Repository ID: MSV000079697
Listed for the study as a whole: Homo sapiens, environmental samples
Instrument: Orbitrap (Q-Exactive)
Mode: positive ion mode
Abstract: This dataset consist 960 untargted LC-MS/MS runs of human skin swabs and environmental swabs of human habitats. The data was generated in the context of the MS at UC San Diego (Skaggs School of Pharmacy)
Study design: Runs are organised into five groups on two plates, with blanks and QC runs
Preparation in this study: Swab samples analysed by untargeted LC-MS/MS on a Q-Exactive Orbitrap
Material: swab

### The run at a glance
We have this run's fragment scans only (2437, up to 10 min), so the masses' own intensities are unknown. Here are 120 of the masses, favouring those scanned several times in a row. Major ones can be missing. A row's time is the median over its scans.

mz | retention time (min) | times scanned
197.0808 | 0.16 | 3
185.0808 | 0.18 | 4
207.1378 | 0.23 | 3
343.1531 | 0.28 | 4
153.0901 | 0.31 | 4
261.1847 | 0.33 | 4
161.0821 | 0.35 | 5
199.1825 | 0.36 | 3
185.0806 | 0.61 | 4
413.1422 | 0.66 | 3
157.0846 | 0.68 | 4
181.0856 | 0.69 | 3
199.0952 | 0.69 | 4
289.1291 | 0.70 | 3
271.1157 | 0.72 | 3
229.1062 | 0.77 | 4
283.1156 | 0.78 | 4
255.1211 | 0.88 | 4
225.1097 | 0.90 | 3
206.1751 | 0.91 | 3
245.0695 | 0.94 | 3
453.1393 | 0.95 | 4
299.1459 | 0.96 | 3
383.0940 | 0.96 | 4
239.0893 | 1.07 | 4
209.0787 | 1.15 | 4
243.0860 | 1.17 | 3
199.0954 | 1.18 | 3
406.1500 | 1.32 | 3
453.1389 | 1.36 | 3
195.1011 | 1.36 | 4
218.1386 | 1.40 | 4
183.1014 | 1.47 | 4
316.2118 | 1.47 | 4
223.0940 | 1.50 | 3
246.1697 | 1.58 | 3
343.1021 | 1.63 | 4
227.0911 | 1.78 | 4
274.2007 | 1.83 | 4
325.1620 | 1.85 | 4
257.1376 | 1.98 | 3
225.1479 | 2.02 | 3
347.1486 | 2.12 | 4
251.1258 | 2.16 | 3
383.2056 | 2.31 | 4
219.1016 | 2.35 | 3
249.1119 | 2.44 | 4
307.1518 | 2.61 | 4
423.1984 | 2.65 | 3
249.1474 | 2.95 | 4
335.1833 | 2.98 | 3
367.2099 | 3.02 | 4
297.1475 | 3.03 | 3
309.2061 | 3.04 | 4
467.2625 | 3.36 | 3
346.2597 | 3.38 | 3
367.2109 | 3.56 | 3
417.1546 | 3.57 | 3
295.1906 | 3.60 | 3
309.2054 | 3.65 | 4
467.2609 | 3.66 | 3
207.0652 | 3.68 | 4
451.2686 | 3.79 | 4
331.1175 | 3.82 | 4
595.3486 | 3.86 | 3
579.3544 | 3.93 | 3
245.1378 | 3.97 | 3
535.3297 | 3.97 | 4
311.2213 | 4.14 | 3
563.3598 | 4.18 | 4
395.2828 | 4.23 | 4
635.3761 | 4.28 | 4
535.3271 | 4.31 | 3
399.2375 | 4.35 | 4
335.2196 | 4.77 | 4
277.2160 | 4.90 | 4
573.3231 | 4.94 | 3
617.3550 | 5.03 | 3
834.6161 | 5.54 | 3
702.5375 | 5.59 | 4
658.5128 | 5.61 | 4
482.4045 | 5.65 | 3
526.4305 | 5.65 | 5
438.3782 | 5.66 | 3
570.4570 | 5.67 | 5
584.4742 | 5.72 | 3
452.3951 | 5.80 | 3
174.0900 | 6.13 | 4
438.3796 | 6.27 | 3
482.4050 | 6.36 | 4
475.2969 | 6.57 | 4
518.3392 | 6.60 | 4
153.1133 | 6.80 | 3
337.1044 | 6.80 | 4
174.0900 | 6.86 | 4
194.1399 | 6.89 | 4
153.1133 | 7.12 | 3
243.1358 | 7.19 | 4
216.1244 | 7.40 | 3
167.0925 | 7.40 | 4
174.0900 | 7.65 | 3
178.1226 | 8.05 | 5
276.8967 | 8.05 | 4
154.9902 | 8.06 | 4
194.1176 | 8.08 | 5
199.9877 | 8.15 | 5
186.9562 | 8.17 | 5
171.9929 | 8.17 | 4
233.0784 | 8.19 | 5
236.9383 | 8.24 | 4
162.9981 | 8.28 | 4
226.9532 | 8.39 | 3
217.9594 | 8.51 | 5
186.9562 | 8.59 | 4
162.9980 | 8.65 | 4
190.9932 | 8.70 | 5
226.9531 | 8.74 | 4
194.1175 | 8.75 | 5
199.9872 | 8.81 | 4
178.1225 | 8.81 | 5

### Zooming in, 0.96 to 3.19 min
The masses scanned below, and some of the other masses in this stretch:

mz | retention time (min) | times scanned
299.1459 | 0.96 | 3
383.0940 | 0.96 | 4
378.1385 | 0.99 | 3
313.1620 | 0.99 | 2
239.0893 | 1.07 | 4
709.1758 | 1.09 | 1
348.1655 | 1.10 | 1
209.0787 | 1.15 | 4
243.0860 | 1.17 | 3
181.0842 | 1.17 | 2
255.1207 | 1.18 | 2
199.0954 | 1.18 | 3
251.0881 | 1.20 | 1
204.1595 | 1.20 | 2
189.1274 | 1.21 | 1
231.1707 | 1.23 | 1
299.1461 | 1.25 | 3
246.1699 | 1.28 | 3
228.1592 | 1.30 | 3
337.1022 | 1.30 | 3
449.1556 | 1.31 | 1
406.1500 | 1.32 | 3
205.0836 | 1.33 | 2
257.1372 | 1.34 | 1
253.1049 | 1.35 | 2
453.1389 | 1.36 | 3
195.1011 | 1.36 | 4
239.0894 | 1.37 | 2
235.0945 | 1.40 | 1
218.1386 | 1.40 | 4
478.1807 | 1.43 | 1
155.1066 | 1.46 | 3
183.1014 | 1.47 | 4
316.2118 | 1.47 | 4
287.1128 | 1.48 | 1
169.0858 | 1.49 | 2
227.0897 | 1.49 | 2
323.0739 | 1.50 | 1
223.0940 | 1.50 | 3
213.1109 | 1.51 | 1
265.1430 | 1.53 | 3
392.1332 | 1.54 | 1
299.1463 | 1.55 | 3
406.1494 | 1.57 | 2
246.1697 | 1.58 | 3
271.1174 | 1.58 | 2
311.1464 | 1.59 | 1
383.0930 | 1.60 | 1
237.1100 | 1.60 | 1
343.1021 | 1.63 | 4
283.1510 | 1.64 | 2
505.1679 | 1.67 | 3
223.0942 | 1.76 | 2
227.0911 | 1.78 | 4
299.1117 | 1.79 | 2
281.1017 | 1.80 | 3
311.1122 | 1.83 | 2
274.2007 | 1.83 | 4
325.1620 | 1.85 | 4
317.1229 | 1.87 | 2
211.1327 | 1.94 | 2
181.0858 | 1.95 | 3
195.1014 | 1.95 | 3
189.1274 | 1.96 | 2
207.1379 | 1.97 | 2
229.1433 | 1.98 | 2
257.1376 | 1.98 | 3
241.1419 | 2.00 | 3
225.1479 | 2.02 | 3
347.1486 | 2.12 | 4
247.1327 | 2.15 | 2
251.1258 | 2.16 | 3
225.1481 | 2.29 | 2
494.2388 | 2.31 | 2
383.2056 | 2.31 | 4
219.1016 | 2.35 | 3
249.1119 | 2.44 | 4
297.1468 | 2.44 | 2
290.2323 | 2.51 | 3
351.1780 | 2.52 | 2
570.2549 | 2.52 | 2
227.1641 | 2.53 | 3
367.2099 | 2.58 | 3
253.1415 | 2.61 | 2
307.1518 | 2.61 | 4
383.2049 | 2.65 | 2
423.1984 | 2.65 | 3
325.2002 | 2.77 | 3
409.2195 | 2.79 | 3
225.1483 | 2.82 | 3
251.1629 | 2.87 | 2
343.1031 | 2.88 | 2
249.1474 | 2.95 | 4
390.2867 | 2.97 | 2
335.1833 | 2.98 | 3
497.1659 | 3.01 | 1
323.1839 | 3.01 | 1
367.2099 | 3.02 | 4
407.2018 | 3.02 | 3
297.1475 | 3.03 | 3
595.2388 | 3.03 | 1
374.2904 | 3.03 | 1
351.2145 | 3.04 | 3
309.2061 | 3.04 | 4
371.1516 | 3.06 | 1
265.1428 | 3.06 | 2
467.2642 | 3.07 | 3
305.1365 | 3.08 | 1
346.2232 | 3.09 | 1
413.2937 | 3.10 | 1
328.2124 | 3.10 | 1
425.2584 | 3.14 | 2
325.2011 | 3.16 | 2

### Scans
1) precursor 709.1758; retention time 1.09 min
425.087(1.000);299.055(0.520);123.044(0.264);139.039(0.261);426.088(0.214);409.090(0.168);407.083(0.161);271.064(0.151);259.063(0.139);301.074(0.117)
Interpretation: [M+H]+ of C35H32O16; a weak lead is Epicatechin-(2alpha->7,4alpha->8)-epicatechin 3-arabinoside, Oc1cc(O)c2c(c1)OC1(c3ccc(O)c(O)c3)Oc3cc(O)c4c(c3C2C1OC1OCC(O)C(O)C1O)OC(c1ccc(O)c(O)c1)C(O)C4 or something close to it. Class: Flavonoids.
Candidates for C35H32O16 [M+H]+, with the chance of each: 41% Epicatechin-(2alpha->7,4alpha->8)-epicatechin 3-arabinoside, Oc1cc(O)c2c(c1)OC1(c3ccc(O)c(O)c3)Oc3cc(O)c4c(c3C2C1OC1OCC(O)C(O)C1O)OC(c1ccc(O)c(O)c1)C(O)C4 | 6% Oc1cc(O)c2c(c1)OC1(c3ccc(O)c(O)c3)Oc3cc(O)c4c(c3C2C1O)OC(c1ccc(O)c(O)c1)C(OC1OCC(O)C(O)C1O)C4 (in silico) | 53% other
Assigned peaks: 123.044: C7H7O2+ | 139.039: C7H7O3+ | 299.055: C16H11O6+ | 407.083: C15H19O13+ | 409.090: C22H17O8+ | 425.087: C22H17O9+

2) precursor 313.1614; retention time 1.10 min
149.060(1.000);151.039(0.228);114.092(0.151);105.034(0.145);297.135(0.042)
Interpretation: Low-mass fragments fit 114.092 C6H12NO+. No confident formula. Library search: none.

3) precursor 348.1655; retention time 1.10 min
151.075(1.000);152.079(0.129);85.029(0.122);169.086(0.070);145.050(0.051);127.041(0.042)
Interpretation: [M+NH4]+ of C15H22O8; a weak lead is COc1cc(CCO)ccc1OC1OC(CO)C(O)C(O)C1O or something close to it. This scan alone may not settle the call.
Assigned peaks: 85.029: C4H5O2+ | 145.050: C6H9O4+ | 151.075: C9H11O2+ (loss of C6H15NO6) | 169.086: C9H13O3+ (loss of C6H13NO5)

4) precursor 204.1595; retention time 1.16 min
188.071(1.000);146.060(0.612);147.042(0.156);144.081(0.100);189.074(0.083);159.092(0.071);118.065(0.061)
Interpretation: Ion formula probably C10H22NO3+. This scan alone may not settle the call. Some main peaks are unassigned, so the spectrum may be mixed.

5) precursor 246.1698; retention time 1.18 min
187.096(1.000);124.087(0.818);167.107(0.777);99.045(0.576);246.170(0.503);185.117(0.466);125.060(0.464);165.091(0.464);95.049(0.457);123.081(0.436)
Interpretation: Ion formula probably C12H24NO4+.

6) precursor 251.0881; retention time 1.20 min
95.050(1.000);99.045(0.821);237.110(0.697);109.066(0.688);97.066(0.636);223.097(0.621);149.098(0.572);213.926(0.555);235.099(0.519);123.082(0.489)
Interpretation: Ion formula probably C11H16NaO5+. Another ion of the same compound would help confirm this.

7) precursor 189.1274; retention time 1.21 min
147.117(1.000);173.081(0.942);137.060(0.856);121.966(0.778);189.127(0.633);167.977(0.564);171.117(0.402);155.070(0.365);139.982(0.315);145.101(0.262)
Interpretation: The ion is C13H17O+. This scan alone may not settle the call. Some main peaks are unassigned, so the spectrum may be mixed.

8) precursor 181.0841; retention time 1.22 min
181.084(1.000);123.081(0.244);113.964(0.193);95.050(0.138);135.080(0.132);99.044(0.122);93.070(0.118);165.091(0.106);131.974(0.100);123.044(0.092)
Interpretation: Ion formula probably C8H14NaO3+. This spectrum alone may not be enough to confirm it.
Assigned peaks: 93.070: C7H9+ | 95.050: C6H7O+ | 99.044: C5H7O2+ (loss of C3H7NaO) | 181.084: C8H14NaO3+ (precursor)

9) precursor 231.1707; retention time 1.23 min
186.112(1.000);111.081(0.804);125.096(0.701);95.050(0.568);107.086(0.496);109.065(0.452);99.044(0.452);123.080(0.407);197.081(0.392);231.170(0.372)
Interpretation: C11H23N2O3+; most likely C11H22N2O3 as [M+H]+. No structure assigned. Class: Carboxylic acids and derivatives. This scan alone may not settle the call.
Assigned peaks: 95.050: C6H7O+ | 99.044: C5H7O2+ (loss of C6H16N2O) | 107.086: C8H11+ | 109.065: C7H9O+ | 111.081: C7H11O+ (loss of C4H12N2O2) | 186.112: C9H16NO3+ (loss of C2H7N) | 231.170: C11H23N2O3+ (precursor)

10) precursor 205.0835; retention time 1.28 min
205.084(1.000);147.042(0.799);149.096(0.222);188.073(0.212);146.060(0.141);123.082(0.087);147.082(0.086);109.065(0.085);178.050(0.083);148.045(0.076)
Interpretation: Ion formula probably C10H14NaO3+.
Assigned peaks: 109.065: C7H9O+ (loss of C3H5NaO2) | 147.042: C7H8NaO2+ (loss of C3H6O) | 205.084: C10H14NaO3+ (precursor)

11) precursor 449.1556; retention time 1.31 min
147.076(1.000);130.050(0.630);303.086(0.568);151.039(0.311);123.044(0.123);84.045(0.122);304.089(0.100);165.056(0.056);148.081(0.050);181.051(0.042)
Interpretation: C21H25N2O9+; most likely C21H24N2O9 as [M+H]+. No structure assigned.
Candidates for C21H24N2O9 [M+H]+, with the chance of each: 15% NC(=O)CCC(NCc1c(O)cc(O)c2c1OC(c1ccc(O)c(O)c1)C(O)C2)C(=O)O (in silico) | 85% other
Assigned peaks: 84.045: C4H6NO+ | 123.044: C7H7O2+ | 130.050: C5H8NO3+ | 147.076: C5H11N2O3+ | 151.039: C8H7O3+ | 303.086: C16H15O6+ (loss of C5H10N2O3)

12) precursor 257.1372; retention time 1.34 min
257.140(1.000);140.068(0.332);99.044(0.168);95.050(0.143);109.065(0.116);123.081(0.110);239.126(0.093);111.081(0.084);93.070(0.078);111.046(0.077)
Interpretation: Ion formula probably C13H21O5+. Another ion of the same compound would help confirm this.

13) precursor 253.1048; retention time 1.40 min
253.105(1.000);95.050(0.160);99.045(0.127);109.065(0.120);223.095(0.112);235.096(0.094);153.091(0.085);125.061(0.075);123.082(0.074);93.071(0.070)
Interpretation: Ion formula probably C11H18NaO5+.

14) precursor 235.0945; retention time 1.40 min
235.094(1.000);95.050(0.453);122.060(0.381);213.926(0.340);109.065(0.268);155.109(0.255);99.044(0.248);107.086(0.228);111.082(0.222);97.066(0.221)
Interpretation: The ion is C11H16NaO4+. Another ion of the same compound would help confirm this.

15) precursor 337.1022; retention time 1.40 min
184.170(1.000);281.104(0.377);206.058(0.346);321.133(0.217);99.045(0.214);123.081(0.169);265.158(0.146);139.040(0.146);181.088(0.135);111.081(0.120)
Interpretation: Low-mass fragments fit 139.040 C7H7O3+. No confident formula. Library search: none.

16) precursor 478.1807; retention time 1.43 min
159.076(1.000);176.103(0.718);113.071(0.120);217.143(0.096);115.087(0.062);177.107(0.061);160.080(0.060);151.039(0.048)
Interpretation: Low-mass fragments fit 159.076 C6H11N2O3+, 115.087 C5H11N2O+, 113.071 C5H9N2O+. No confident formula. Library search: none.

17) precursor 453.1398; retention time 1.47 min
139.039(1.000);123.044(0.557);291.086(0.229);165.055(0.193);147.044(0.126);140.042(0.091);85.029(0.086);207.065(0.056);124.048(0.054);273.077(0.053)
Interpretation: [M+H]+ of C21H24O11; a weak lead is Catechin 7-O-glucopyranoside, OCC1OC(Oc2cc(O)c3c(c2)OC(c2ccc(O)c(O)c2)C(O)C3)C(O)C(O)C1O or something close to it. Class: Flavonoids.
Assigned peaks: 85.029: C4H5O2+ | 123.044: C7H7O2+ | 139.039: C7H7O3+ | 147.044: C9H7O2+ | 165.055: C9H9O3+ | 207.065: C11H11O4+ | 273.077: C15H13O5+ (loss of C6H12O6) | 291.086: C15H15O6+ (loss of C6H10O5)

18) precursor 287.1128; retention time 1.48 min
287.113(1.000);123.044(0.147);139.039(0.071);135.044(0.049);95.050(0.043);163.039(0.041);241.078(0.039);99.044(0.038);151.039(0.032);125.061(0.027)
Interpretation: Ion formula probably C13H19O7+.

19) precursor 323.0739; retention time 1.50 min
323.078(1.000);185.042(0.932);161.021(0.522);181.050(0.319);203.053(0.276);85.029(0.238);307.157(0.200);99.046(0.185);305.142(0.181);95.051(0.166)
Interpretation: Mass differences fit C6H10O5 to 161.021. Low-mass fragments fit 85.029 C4H5O2+. No confident formula. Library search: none.

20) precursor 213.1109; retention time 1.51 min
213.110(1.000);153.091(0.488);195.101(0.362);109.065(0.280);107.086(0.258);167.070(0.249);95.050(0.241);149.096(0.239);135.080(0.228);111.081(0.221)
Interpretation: Mass differences fit H2O to 195.101, C2H6O to 167.070. Low-mass fragments fit 111.081 C7H11O+, 109.065 C7H9O+, 107.086 C8H11+, 95.050 C6H7O+. No confident formula. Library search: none.

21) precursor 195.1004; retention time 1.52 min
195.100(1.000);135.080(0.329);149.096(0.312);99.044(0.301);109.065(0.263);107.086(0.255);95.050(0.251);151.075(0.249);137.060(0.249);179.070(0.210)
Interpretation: Low-mass fragments fit 109.065 C7H9O+, 107.086 C8H11+, 99.044 C5H7O2+, 95.050 C6H7O+. No confident formula. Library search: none.

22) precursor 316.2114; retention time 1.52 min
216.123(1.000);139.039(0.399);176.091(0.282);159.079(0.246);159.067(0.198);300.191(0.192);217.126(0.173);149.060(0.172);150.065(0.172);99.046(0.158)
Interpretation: Low-mass fragments fit 159.067 C8H7N4+. No confident formula. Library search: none.

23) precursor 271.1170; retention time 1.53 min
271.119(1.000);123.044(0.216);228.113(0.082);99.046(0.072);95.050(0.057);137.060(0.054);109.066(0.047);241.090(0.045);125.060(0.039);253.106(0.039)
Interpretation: Mass differences fit H2O to 253.106, C6H10O4 to 125.060. Low-mass fragments fit 125.060 C7H9O2+, 123.044 C7H7O2+, 95.050 C6H7O+. No confident formula. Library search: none.

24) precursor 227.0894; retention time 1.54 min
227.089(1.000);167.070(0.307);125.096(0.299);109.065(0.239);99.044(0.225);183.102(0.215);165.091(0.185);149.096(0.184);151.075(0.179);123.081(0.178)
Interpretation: Ion formula probably C9H16NaO5+. Another ion of the same compound would help confirm this.
Assigned peaks: 99.044: C5H7O2+ (loss of C4H9NaO3) | 109.065: C7H9O+ | 151.075: C9H11O2+ | 167.070: C9H11O3+ | 227.089: C9H16NaO5+ (precursor)

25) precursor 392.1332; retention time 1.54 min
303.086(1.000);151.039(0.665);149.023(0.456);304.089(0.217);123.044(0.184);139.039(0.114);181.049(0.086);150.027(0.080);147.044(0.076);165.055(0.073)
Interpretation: C19H22NO8+; most likely C19H18O8 as [M+NH4]+. No structure assigned.
Assigned peaks: 123.044: C7H7O2+ | 139.039: C7H7O3+ | 147.044: C9H7O2+ | 149.023: C8H5O3+ | 151.039: C8H7O3+ | 165.055: C9H9O3+ | 181.049: C9H9O4+ | 303.086: C16H15O6+ (loss of C3H7NO2)

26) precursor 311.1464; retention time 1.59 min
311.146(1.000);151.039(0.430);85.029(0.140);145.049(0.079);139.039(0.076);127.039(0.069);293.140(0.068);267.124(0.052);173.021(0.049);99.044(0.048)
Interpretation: C14H24NaO6+; most likely C14H24O6 as [M+Na]+. No structure assigned. This scan alone may not settle the call.
Assigned peaks: 85.029: C4H5O2+ | 99.044: C5H7O2+ | 127.039: C6H7O3+ (loss of C8H17NaO3) | 139.039: C7H7O3+ | 145.049: C6H9O4+ (loss of C8H15NaO2) | 151.039: C8H7O3+ | 311.146: C14H24NaO6+ (precursor)

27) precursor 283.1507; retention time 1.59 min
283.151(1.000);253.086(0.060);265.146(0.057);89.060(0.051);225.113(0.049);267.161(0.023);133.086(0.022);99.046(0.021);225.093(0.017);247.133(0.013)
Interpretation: Ion formula probably C13H24NaO5+.

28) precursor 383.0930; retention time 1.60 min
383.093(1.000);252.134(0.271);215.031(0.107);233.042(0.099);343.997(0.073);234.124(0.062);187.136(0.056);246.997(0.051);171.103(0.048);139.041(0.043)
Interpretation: Ion formula probably C15H20NaO10+. This scan alone may not settle the call.

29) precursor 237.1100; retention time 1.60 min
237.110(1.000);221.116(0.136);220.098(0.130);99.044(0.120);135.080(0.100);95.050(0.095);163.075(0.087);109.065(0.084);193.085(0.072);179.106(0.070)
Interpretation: C11H18NaO4+; most likely C11H18O4 as [M+Na]+. No structure assigned. This scan alone may not settle the call.
Assigned peaks: 95.050: C6H7O+ (loss of C5H11NaO3) | 99.044: C5H7O2+ (loss of C6H11NaO2) | 109.065: C7H9O+ (loss of C4H9NaO3) | 163.075: C10H11O2+ | 179.106: C11H15O2+ | 237.110: C11H18NaO4+ (precursor)

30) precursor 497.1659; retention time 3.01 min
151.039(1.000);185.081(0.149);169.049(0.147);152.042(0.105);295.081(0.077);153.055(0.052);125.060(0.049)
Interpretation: [M+H]+ of C23H28O12; a weak lead is COc1cc(C(=O)OCC2OC(Oc3cc(OC)c(OC)c(OC)c3)C(O)C(O)C2O)ccc1O or something close to it. Class: Tannins.
Assigned peaks: 125.060: C7H9O2+ | 151.039: C8H7O3+ | 153.055: C8H9O3+ | 169.049: C8H9O4+ | 185.081: C9H13O4+ | 295.081: C14H15O7+

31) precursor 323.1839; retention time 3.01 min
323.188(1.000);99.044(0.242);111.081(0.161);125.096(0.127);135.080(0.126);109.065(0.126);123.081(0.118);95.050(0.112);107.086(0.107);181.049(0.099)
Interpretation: Low-mass fragments fit 111.081 C7H11O+, 109.065 C7H9O+, 107.086 C8H11+, 99.044 C5H7O2+, 95.050 C6H7O+. Formula candidates: C18H27O5+, score 0.30. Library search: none. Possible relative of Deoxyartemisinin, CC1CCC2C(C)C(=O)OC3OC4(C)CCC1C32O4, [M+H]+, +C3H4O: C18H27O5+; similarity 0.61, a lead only.

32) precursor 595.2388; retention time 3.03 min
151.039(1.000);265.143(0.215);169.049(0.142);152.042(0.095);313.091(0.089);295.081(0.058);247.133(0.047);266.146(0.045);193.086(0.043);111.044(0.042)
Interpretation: Ion formula probably C29H39O13+.
Assigned peaks: 111.044: C6H7O2+ | 151.039: C8H7O3+ | 169.049: C8H9O4+ | 193.086: C11H13O3+ | 247.133: C15H19O3+ | 265.143: C15H21O4+ | 295.081: C14H15O7+ | 313.091: C14H17O8+

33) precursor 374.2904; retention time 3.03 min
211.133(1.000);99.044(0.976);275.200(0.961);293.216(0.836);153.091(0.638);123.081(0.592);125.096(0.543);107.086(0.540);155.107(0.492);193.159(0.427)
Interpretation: Ion formula probably C20H40NO5+. This spectrum alone may not be enough to confirm it.
Assigned peaks: 99.044: C5H7O2+ | 107.086: C8H11+ | 155.107: C9H15O2+ | 193.159: C13H21O+ | 275.200: C18H27O2+

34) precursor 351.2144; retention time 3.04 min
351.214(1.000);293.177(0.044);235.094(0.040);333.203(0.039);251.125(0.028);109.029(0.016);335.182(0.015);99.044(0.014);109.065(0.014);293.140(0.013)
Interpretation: Ion formula probably C18H32NaO5+.
Assigned peaks: 99.044: C5H7O2+ | 109.029: C6H5O2+ | 109.065: C7H9O+ | 235.094: C11H16NaO4+ (loss of C7H16O) | 251.125: C12H20NaO4+ (loss of C6H12O) | 333.203: C18H30NaO4+ (loss of H2O) | 335.182: C17H28NaO5+ (loss of CH4) | 351.214: C18H32NaO5+ (precursor)

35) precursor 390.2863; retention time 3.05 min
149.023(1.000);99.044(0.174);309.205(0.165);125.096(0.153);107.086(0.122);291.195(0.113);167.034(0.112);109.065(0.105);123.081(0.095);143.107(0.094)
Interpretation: Low-mass fragments fit 143.107 C8H15O2+, 109.065 C7H9O+, 107.086 C8H11+, 99.044 C5H7O2+. No confident formula. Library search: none.

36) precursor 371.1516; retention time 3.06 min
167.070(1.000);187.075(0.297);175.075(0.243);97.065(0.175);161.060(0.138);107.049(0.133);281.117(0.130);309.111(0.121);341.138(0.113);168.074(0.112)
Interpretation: Formula candidates: C21H24ClN2O2+, score 0.52. If right, neutral C21H23ClN2O2, [M+H]+. Assuming C21H24ClN2O2+: assigned ions: 187.075 C12H11O2+, 175.075 C11H11O2+, 161.060 C10H9O2+, 107.049 C7H7O+, 97.065 C6H9O+. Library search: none.

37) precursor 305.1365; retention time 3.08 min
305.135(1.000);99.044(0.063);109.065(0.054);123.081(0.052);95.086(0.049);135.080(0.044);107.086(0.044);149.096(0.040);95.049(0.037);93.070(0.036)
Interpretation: C15H22NaO5+; most likely C15H22O5 as [M+Na]+. No structure assigned. This scan alone may not settle the call.
Assigned peaks: 93.070: C7H9+ | 95.049: C6H7O+ | 95.086: C7H11+ | 99.044: C5H7O2+ | 107.086: C8H11+ (loss of C7H11NaO5) | 109.065: C7H9O+ (loss of C8H13NaO4) | 305.135: C15H22NaO5+ (precursor)

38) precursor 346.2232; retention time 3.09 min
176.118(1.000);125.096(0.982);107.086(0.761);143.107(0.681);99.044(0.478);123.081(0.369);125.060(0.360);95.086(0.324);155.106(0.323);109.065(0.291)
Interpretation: Ion formula probably C17H32NO6+.
Assigned peaks: 95.086: C7H11+ | 99.044: C5H7O2+ | 107.086: C8H11+ | 109.065: C7H9O+ | 125.060: C7H9O2+ | 143.107: C8H15O2+ | 155.106: C9H15O2+ (loss of C8H17NO4)

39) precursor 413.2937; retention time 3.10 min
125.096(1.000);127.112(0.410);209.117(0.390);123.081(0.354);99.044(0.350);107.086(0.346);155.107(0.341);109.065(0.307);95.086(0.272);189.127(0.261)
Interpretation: Low-mass fragments fit 155.107 C9H15O2+, 127.112 C8H15O+, 109.065 C7H9O+, 107.086 C8H11+, 99.044 C5H7O2+, 95.086 C7H11+. No confident formula. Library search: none.

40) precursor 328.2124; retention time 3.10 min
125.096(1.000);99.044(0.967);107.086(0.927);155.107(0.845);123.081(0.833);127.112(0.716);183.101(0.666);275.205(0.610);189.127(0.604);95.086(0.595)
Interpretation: Ion formula probably C17H30NO5+. Possibly formed in the source.
Assigned peaks: 95.086: C7H11+ | 99.044: C5H7O2+ | 107.086: C8H11+ | 127.112: C8H15O+ | 155.107: C9H15O2+ (loss of C8H15NO3) | 183.101: C10H15O3+ (loss of C7H15NO2)

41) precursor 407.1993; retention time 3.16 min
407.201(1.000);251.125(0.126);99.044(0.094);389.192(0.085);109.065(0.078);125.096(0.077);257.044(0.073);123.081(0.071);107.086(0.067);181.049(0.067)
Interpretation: Low-mass fragments fit 109.065 C7H9O+, 107.086 C8H11+, 99.044 C5H7O2+. No confident formula. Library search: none.

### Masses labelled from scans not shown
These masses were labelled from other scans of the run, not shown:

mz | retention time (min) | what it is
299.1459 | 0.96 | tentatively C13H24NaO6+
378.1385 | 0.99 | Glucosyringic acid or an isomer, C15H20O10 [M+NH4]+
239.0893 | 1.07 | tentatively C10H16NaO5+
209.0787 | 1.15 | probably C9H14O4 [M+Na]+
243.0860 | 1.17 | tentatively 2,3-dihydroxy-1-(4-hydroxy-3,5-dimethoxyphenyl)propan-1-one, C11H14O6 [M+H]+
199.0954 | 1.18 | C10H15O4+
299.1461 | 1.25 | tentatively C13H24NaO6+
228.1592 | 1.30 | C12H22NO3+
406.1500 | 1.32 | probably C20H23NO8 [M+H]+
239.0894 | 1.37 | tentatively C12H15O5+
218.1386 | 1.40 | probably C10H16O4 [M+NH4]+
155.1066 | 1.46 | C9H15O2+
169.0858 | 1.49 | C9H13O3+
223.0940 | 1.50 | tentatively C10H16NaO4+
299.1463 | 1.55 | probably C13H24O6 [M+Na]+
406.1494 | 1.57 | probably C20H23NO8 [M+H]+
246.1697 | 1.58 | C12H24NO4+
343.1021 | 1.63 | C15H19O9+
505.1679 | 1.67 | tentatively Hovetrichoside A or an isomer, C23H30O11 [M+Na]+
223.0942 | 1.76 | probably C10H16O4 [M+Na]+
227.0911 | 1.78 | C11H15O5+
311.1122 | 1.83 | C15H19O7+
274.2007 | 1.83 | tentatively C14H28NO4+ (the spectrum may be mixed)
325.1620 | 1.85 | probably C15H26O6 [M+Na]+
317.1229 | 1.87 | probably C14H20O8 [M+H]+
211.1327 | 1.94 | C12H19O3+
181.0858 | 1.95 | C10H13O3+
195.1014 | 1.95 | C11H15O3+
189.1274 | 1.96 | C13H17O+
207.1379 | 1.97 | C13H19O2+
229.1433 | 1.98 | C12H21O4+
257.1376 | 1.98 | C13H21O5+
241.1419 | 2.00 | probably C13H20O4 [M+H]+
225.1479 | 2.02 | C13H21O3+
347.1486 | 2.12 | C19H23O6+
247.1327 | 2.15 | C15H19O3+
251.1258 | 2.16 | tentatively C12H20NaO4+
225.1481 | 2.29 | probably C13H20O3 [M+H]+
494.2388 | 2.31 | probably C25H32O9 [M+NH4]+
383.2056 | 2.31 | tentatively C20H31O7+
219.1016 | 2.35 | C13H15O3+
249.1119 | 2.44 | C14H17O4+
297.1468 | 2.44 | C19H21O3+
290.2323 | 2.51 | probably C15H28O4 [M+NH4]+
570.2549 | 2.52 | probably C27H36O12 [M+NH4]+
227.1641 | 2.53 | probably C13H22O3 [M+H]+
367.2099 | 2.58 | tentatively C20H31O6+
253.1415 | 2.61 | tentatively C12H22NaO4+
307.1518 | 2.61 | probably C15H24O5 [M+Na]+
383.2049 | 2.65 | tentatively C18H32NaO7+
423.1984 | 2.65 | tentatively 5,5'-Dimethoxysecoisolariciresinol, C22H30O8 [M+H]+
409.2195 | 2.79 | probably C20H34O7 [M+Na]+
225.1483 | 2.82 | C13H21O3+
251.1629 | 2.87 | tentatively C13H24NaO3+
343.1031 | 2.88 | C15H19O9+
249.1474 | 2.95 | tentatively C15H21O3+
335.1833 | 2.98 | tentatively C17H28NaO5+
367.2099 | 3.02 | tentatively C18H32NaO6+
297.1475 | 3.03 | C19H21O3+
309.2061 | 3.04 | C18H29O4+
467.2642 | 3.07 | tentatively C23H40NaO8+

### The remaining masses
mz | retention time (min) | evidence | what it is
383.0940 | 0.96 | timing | probably [M+Na]+ of the molecule that gives 378.1385 (Glucosyringic acid or an isomer)
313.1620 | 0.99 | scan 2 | no label
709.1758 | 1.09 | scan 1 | tentatively Epicatechin-(2alpha->7,4alpha->8)-epicatechin 3-arabinoside or an isomer, C35H32O16 [M+H]+
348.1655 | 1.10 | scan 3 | tentatively COc1cc(CCO)ccc1OC1OC(CO)C(O)C(O)C1O or an isomer, C15H22O8 [M+NH4]+
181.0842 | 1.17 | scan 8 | tentatively C8H14NaO3+
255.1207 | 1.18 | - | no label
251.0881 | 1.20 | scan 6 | tentatively C11H16NaO5+
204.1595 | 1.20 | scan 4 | tentatively C10H22NO3+ (the spectrum may be mixed)
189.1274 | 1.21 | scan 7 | probably C13H17O+ (the spectrum may be mixed)
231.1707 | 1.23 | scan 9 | probably C11H22N2O3 [M+H]+
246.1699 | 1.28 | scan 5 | tentatively C12H24NO4+
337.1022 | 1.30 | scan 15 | no label
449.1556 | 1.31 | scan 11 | probably C21H24N2O9 [M+H]+
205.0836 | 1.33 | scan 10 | tentatively C10H14NaO3+
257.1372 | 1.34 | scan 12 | tentatively C13H21O5+
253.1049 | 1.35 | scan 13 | tentatively C11H18NaO5+
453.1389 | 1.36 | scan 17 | tentatively Catechin 7-O-glucopyranoside or an isomer, C21H24O11 [M+H]+
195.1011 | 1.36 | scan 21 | no label
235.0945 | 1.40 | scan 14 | probably C11H16NaO4+
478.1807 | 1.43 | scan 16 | no label
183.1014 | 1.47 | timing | probably [M+H-H2O]+ of the molecule that gives 218.1386 (C10H16O4)
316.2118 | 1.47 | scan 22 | no label
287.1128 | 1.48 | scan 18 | tentatively C13H19O7+
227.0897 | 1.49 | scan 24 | tentatively C9H16NaO5+
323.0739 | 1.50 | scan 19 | no label
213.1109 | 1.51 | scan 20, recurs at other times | no label (perhaps background, or a peak's tail)
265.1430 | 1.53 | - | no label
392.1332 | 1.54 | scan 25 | probably C19H18O8 [M+NH4]+
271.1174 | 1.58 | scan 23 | no label
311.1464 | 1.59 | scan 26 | probably C14H24O6 [M+Na]+
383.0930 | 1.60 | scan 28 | tentatively C15H20NaO10+
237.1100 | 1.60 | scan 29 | probably C11H18O4 [M+Na]+
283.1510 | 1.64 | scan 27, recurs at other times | tentatively C13H24NaO5+ (perhaps background, or a peak's tail)
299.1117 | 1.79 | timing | probably [M+H-H2O]+ of the molecule that gives 317.1229 (C14H20O8)
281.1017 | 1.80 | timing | probably [M+H-2H2O]+ of the molecule that gives 317.1229 (C14H20O8)
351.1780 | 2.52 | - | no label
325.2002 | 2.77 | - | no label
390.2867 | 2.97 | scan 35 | no label
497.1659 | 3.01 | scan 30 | tentatively COc1cc(C(=O)OCC2OC(Oc3cc(OC)c(OC)c(OC)c3)C(O)C(O)C2O)ccc1O or an isomer, C23H28O12 [M+H]+
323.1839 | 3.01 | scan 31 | no label
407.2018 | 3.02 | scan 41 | no label
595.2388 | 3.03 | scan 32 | tentatively C29H39O13+
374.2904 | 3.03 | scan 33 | tentatively C20H40NO5+
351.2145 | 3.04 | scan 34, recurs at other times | tentatively C18H32NaO5+ (perhaps background, or a peak's tail)
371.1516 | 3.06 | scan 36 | no label
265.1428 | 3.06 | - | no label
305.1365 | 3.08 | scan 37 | probably C15H22O5 [M+Na]+
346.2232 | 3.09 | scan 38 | tentatively C17H32NO6+
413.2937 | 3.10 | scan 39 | no label
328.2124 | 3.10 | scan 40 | tentatively C17H30NO5+
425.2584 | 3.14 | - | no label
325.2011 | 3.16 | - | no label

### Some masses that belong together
- At 0.99 min, 2 masses probably come from one molecule, Glucosyringic acid or an isomer (C15H20O10): 378.1385 [M+NH4]+ and 383.0940 [M+Na]+.
- At 1.40 min, 2 masses probably come from one molecule, C10H16O4: 218.1386 [M+NH4]+ and 183.1014 [M+H-H2O]+.
- At 1.87 min, 3 masses probably come from one molecule, C14H20O8: 317.1229 [M+H]+, 299.1117 [M+H-H2O]+ and 281.1017 [M+H-2H2O]+.